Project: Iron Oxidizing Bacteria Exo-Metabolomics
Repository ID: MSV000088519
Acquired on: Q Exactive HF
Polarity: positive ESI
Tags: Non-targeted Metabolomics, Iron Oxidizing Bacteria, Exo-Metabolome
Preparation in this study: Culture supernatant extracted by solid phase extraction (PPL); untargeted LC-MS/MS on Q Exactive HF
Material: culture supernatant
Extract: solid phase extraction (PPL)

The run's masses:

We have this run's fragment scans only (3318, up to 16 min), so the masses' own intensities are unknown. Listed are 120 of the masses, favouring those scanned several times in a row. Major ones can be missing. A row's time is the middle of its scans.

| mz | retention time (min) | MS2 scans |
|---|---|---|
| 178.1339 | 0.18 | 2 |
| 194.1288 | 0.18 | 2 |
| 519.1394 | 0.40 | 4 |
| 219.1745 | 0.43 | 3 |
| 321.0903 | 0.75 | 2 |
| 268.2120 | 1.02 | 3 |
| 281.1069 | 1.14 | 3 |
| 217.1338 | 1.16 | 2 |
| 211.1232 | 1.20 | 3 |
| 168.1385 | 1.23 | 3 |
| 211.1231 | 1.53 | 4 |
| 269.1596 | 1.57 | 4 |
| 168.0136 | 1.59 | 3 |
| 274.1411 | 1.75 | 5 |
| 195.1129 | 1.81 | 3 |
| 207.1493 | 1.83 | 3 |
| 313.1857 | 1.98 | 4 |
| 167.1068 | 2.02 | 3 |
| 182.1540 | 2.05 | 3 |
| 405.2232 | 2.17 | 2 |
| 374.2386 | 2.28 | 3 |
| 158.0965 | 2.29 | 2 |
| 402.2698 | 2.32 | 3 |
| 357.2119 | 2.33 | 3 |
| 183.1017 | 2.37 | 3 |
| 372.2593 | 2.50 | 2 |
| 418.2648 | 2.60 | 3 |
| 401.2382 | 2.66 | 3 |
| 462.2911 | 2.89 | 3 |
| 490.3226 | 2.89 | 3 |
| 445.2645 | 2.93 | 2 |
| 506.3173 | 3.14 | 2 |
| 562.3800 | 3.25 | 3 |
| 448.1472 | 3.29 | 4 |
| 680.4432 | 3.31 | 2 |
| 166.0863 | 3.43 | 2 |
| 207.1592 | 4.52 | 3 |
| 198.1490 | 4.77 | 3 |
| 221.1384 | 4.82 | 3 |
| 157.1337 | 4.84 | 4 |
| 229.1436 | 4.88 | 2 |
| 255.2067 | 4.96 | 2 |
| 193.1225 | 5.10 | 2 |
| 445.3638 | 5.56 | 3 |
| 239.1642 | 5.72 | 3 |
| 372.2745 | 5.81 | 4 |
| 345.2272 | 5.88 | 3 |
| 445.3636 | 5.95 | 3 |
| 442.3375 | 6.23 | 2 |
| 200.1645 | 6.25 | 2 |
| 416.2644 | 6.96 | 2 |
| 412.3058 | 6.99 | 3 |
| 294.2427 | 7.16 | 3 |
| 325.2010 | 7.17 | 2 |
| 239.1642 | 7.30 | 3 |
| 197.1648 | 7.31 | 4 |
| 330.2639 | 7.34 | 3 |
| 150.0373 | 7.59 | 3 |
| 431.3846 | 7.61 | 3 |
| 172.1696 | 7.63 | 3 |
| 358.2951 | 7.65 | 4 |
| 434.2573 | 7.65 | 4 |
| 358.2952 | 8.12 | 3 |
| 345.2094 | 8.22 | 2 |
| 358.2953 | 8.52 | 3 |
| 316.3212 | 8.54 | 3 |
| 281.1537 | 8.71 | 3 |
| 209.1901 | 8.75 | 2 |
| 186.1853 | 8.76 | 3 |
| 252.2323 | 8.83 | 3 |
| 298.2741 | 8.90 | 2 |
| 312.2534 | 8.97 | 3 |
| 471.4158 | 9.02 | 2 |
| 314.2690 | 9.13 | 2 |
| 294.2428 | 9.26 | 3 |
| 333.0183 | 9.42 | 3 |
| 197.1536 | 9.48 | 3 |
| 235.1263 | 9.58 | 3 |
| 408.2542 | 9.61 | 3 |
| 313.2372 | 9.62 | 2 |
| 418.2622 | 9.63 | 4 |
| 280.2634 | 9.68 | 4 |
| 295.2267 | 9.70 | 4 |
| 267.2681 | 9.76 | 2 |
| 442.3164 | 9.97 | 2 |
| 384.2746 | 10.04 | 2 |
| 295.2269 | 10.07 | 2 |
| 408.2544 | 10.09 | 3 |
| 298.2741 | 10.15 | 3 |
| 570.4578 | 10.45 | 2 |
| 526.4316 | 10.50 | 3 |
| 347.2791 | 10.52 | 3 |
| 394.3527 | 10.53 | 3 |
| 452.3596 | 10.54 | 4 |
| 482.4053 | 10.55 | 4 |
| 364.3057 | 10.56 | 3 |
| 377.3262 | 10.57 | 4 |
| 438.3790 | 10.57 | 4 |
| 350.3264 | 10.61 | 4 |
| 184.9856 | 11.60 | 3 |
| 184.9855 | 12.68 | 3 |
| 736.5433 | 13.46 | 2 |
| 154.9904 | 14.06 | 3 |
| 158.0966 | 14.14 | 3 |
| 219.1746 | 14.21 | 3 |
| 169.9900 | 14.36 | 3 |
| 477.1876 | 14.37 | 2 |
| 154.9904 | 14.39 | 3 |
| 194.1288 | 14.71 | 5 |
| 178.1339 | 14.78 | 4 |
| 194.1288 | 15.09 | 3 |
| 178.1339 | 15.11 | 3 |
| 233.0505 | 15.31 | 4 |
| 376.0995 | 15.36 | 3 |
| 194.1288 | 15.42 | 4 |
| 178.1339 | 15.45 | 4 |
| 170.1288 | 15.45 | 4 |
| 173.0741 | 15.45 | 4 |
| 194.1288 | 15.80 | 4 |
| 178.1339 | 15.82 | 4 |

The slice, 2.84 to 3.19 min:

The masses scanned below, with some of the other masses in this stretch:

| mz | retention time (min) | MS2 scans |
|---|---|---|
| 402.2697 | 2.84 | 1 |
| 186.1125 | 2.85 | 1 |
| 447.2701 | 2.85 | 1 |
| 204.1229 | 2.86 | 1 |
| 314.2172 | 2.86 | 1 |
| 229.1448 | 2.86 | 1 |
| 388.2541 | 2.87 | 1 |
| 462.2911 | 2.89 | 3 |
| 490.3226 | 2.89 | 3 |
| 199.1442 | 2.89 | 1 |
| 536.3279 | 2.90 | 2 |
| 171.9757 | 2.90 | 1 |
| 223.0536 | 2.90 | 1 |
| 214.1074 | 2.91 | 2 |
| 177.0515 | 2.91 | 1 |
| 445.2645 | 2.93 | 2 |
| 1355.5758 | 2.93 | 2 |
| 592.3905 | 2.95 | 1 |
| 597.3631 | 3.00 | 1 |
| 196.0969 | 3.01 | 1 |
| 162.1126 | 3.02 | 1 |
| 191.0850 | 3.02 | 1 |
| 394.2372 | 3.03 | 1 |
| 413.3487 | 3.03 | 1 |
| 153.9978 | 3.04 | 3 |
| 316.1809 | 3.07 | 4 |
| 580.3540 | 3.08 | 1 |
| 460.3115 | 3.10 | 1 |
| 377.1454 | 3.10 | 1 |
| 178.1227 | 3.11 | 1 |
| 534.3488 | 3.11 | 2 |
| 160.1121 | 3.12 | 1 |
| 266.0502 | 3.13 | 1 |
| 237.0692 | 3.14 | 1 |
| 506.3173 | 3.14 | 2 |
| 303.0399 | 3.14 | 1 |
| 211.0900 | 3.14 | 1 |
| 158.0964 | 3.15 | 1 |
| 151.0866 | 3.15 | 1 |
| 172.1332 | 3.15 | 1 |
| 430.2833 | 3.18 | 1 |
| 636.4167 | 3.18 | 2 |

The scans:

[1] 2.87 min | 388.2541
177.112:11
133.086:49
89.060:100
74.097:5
[M+NH4]+ of C16H34O9; best candidate, uncertain: Octaethylene glycol, OCCOCCOCCOCCOCCOCCOCCOCCO.
Peak formulas, by exact mass:
  177.112 = C8H17O4+
  133.086 = C6H13O3+
  89.060 = C4H9O2+
Chance of each structure for C16H34O9 [M+NH4]+:
  Octaethylene glycol, OCCOCCOCCOCCOCCOCCOCCOCCO: 0.61
  other: 0.39

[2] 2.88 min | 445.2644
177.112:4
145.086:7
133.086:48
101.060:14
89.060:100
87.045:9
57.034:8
C19H41O11+; most likely C19H40O11 as [M+H]+. No structure assigned.
Peak formulas, by exact mass:
  177.112 = C8H17O4+
  145.086 = C7H13O3+
  133.086 = C6H13O3+
  101.060 = C5H9O2+
  89.060 = C4H9O2+
  87.045 = C4H7O2+
  57.034 = C3H5O+

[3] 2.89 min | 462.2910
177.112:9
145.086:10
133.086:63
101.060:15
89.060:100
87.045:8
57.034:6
Appears at about the same time as scan 2, and the two masses fit one molecule, C19H40O11, as [M+H]+ there and [M+NH4]+ here. The ion is then C19H44NO11+.
Peak formulas, by exact mass:
  177.112 = C8H17O4+
  133.086 = C6H13O3+
  89.060 = C4H9O2+
  87.045 = C4H7O2+

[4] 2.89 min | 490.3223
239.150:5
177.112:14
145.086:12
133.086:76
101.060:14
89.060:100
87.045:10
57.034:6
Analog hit: undecaethylene glycol | OCCOCCOCCOCCOCCOCCOCCOCCOCCOCCOCCO | [M+NH4]+ | delta -30.0106 | -CH2O. Likely C21H44O11, observed as [M+NH4]+. The formula is firmer than the structure.
Peak formulas, by exact mass:
  177.112 = C8H17O4+
  145.086 = C7H13O3+
  133.086 = C6H13O3+
  101.060 = C5H9O2+
  89.060 = C4H9O2+
  87.045 = C4H7O2+
  57.034 = C3H5O+

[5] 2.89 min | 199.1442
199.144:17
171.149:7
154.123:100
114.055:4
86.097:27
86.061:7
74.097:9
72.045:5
Ion formula C10H19N2O2+; adduct and structure open.
Peak formulas, by exact mass:
  199.144 = precursor
  171.149 = C9H19N2O+ loss of CO
  154.123 = C9H16NO+ loss of CH3NO
  114.055 = C5H8NO2+ loss of C5H11N
  86.097 = C5H12N+
  86.061 = C4H8NO+
  74.097 = C4H12N+
  72.045 = C3H6NO+

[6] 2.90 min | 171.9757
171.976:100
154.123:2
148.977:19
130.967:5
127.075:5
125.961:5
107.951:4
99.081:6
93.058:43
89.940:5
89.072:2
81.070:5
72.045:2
C6H7BrN+; most likely C6H6BrN as [M+H]+. No structure assigned.

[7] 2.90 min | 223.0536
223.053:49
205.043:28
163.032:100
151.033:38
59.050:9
C10H11N2O2S+; most likely C10H10N2O2S as [M+H]+. No structure assigned.
Peak formulas, by exact mass:
  223.053 = precursor
  205.043 = C10H9N2OS+ loss of H2O
  163.032 = C8H7N2S+ loss of C2H4O2
  151.033 = C7H7N2S+ loss of C3H4O2
  59.050 = C3H7O+
Chance of each structure for C10H10N2O2S [M+H]+:
  3-(1,3-benzothiazol-2-ylamino)propanoic acid, O=C(O)CCNc1nc2ccccc2s1: 0.43
  other: 0.57

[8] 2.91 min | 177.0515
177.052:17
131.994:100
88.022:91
Likely N,N,N',N'-tetramethylethanedithioamide, CN(C)C(=S)C(=S)N(C)C (C6H12N2S2, [M+H]+).
Peak formulas, by exact mass:
  177.052 = precursor
  131.994 = C4H6NS2+ loss of C2H7N
  88.022 = C3H6NS+ loss of C3H7NS
Chance of each structure for C6H12N2S2 [M+H]+:
  N,N,N',N'-tetramethylethanedithioamide, CN(C)C(=S)C(=S)N(C)C: 0.76
  other: 0.24

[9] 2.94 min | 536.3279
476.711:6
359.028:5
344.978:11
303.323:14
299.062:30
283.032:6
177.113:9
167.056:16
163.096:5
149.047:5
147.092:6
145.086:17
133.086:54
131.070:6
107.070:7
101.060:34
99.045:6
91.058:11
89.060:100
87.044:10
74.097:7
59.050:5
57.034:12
C22H50NO13+; most likely C22H46O13 as [M+NH4]+. No structure assigned.
Peak formulas, by exact mass:
  177.113 = C8H17O4+
  167.056 = C5H11O6+
  145.086 = C7H13O3+
  133.086 = C6H13O3+
  131.070 = C6H11O3+
  107.070 = C4H11O3+
  101.060 = C5H9O2+
  99.045 = C5H7O2+
  89.060 = C4H9O2+
  87.044 = C4H7O2+
  59.050 = C3H7O+
  57.034 = C3H5O+
Chance of each structure for C22H46O13 [M+NH4]+:
  OCCOCCOCCOCCOCC(O)COCC(O)COCCOCCOCCOCCO (in silico): 0.09
  OCCOCCOCCOCC(O)COCCOCCOCC(O)COCCOCCOCCO (in silico): 0.05
  OCCOCC(COCCO)(COCCO)COCC(COCCO)(COCCO)COCCO: 0.03
  other: 0.83

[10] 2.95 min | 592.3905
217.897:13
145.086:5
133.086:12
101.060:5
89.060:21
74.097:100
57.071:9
Fragments with one fitting formula: 133.086 C6H13O3+, 101.060 C5H9O2+, 89.060 C4H9O2+, 74.097 C4H12N+, 57.071 C4H9+. Commonly read as 89.060 (polyethylene glycol unit), though other structures fit.

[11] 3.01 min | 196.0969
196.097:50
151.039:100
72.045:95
C10H14NO3+; most likely C10H13NO3 as [M+H]+. No structure assigned.
Peak formulas, by exact mass:
  196.097 = precursor
  151.039 = C8H7O3+ loss of C2H7N
  72.045 = C3H6NO+

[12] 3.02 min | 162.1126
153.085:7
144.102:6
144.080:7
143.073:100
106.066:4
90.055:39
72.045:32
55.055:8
Ion formula C7H16NO3+; adduct and structure open.

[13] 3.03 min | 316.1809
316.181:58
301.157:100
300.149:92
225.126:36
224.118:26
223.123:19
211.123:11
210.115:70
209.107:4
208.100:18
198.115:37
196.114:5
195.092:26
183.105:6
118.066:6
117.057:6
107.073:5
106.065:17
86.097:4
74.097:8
Tentative composition C21H22N3+.
Peak formulas, by exact mass:
  316.181 = precursor
  225.126 = C14H15N3+•
  224.118 = C14H14N3+ loss of C7H8
  223.123 = C15H15N2+ loss of C6H7N
  211.123 = C14H15N2+
  210.115 = C14H14N2+•
  209.107 = C14H13N2+
  208.100 = C14H12N2+•
  198.115 = C13H14N2+•
  195.092 = C13H11N2+
  118.066 = C8H8N+
  106.065 = C7H8N+
  86.097 = C5H12N+
  74.097 = C4H12N+
Chance of each structure for C21H21N3 [M+H]+:
  CC1=CC(=C(c2ccc(N)cc2)c2ccc(N)c(C)c2)C=CC1=N: 0.27
  CN=C1C=CC(=C(c2ccc(N)cc2)c2ccc(NC)cc2)C=C1: 0.04
  other: 0.69

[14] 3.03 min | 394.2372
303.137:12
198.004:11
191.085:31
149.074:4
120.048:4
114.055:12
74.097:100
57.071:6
Fragments with one fitting formula: 114.055 C5H8NO2+, 74.097 C4H12N+.

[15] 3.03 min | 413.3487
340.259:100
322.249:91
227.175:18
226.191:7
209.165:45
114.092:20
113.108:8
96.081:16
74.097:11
Fragments with one fitting formula: 114.092 C6H12NO+, 113.108 C6H13N2+, 96.081 C6H10N+, 74.097 C4H12N+.

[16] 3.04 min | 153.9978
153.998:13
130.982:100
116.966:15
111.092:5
Likely inorganic or metal-containing ion.

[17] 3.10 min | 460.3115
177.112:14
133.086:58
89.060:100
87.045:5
[M+NH4]+ of C20H42O10; best candidate, uncertain: PEG-10EO, CCOCCOCCOCCOCCOCCOCCOCCOCCOCCO.
Peak formulas, by exact mass:
  177.112 = C8H17O4+
  133.086 = C6H13O3+
  89.060 = C4H9O2+
  87.045 = C4H7O2+
Chance of each structure for C20H42O10 [M+NH4]+:
  PEG-10EO, CCOCCOCCOCCOCCOCCOCCOCCOCCOCCO: 0.54
  other: 0.46

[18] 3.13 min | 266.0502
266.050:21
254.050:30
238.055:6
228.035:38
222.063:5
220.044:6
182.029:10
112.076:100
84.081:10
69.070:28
Fragments with one fitting formula: 112.076 C6H10NO+, 69.070 C5H9+.

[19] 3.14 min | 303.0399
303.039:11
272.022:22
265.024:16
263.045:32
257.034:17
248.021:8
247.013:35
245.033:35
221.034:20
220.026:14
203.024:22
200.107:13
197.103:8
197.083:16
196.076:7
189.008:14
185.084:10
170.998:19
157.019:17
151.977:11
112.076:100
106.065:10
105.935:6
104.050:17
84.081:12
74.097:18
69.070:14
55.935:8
Mass differences fit CH2O2 to 257.034, C5H8O4 to 170.998. Fragments with one fitting formula: 112.076 C6H10NO+, 106.065 C7H8N+, 104.050 C7H6N+, 84.081 C5H10N+, 74.097 C4H12N+, 69.070 C5H9+.

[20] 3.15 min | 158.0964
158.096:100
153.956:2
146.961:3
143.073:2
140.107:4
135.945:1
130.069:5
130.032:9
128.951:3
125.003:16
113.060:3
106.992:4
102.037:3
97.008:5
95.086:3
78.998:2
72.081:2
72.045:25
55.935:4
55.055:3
Tentative composition C11H12N+. The call may need more than this one scan.

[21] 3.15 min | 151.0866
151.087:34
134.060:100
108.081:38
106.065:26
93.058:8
[M+H]+ of C8H10N2O; best candidate, uncertain: 1-methyl-1-phenylurea, CN(C(N)=O)c1ccccc1.
Peak formulas, by exact mass:
  151.087 = precursor
  134.060 = C8H8NO+ loss of NH3
  108.081 = C7H10N+ loss of HNCO
  106.065 = C7H8N+ loss of CH3NO
Chance of each structure for C8H10N2O [M+H]+:
  1-methyl-1-phenylurea, CN(C(N)=O)c1ccccc1: 0.54
  other: 0.46

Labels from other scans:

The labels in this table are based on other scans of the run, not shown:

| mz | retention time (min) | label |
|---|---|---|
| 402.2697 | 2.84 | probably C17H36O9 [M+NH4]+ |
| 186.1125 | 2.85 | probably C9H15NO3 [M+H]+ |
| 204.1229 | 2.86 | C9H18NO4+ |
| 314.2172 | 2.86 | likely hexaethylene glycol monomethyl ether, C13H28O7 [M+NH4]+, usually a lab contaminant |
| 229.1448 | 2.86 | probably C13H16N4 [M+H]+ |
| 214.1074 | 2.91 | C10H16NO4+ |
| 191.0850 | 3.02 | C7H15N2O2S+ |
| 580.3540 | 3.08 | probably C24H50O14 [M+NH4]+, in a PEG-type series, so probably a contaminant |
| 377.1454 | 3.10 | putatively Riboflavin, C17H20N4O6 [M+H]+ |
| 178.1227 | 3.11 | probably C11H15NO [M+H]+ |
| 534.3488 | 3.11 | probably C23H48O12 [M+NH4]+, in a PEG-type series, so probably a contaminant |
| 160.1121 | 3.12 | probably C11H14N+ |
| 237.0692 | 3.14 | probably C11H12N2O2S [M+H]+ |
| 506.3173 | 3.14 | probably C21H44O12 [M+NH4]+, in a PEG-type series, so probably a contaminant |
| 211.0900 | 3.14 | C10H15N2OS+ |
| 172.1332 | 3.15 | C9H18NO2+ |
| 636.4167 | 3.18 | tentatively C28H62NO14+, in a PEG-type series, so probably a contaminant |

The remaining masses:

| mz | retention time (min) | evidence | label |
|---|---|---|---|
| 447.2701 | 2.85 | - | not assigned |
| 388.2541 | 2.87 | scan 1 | tentatively Octaethylene glycol, C16H34O9 [M+NH4]+, usually a lab contaminant |
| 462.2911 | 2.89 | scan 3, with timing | probably [M+NH4]+ of the molecule that gives 445.2645 (C19H40O11), in a PEG-type series, so probably a contaminant |
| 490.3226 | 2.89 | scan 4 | probably C21H44O11 [M+NH4]+, in a PEG-type series, so probably a contaminant |
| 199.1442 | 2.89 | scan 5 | C10H19N2O2+ |
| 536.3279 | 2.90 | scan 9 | probably C22H46O13 [M+NH4]+, in a PEG-type series, so probably a contaminant |
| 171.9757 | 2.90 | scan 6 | probably C6H6BrN [M+H]+ |
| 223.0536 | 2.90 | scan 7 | probably C10H10N2O2S [M+H]+ |
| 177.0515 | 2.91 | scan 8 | likely N,N,N',N'-tetramethylethanedithioamide, C6H12N2S2 [M+H]+ |
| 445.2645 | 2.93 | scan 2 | probably C19H40O11 [M+H]+, in a PEG-type series, so probably a contaminant |
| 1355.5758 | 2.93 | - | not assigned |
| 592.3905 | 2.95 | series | probably an ethoxylated polymer, one of a series with steps of C2H4O |
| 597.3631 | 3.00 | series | probably an ethoxylated polymer, one of a series with steps of C2H4O |
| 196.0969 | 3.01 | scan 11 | probably C10H13NO3 [M+H]+ |
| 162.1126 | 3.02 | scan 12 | probably C7H16NO3+ |
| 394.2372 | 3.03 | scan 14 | not assigned |
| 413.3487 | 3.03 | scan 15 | not assigned |
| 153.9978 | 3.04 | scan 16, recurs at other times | probably an inorganic or metal-containing ion (perhaps background, or a peak's tail) |
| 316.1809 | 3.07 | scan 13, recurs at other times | tentatively C21H22N3+ (perhaps background, or a peak's tail) |
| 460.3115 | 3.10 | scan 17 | tentatively PEG-10EO, C20H42O10 [M+NH4]+, usually a lab contaminant |
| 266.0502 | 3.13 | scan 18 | not assigned |
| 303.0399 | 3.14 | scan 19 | not assigned |
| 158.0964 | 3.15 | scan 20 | tentatively C11H12N+ |
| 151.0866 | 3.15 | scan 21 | tentatively 1-methyl-1-phenylurea, C8H10N2O [M+H]+ |
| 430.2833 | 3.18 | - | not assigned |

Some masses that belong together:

- At 2.93 min, 2 masses probably come from one molecule, C19H40O11, in a PEG-type series, so probably a contaminant: 445.2645 [M+H]+ and 462.2911 [M+NH4]+.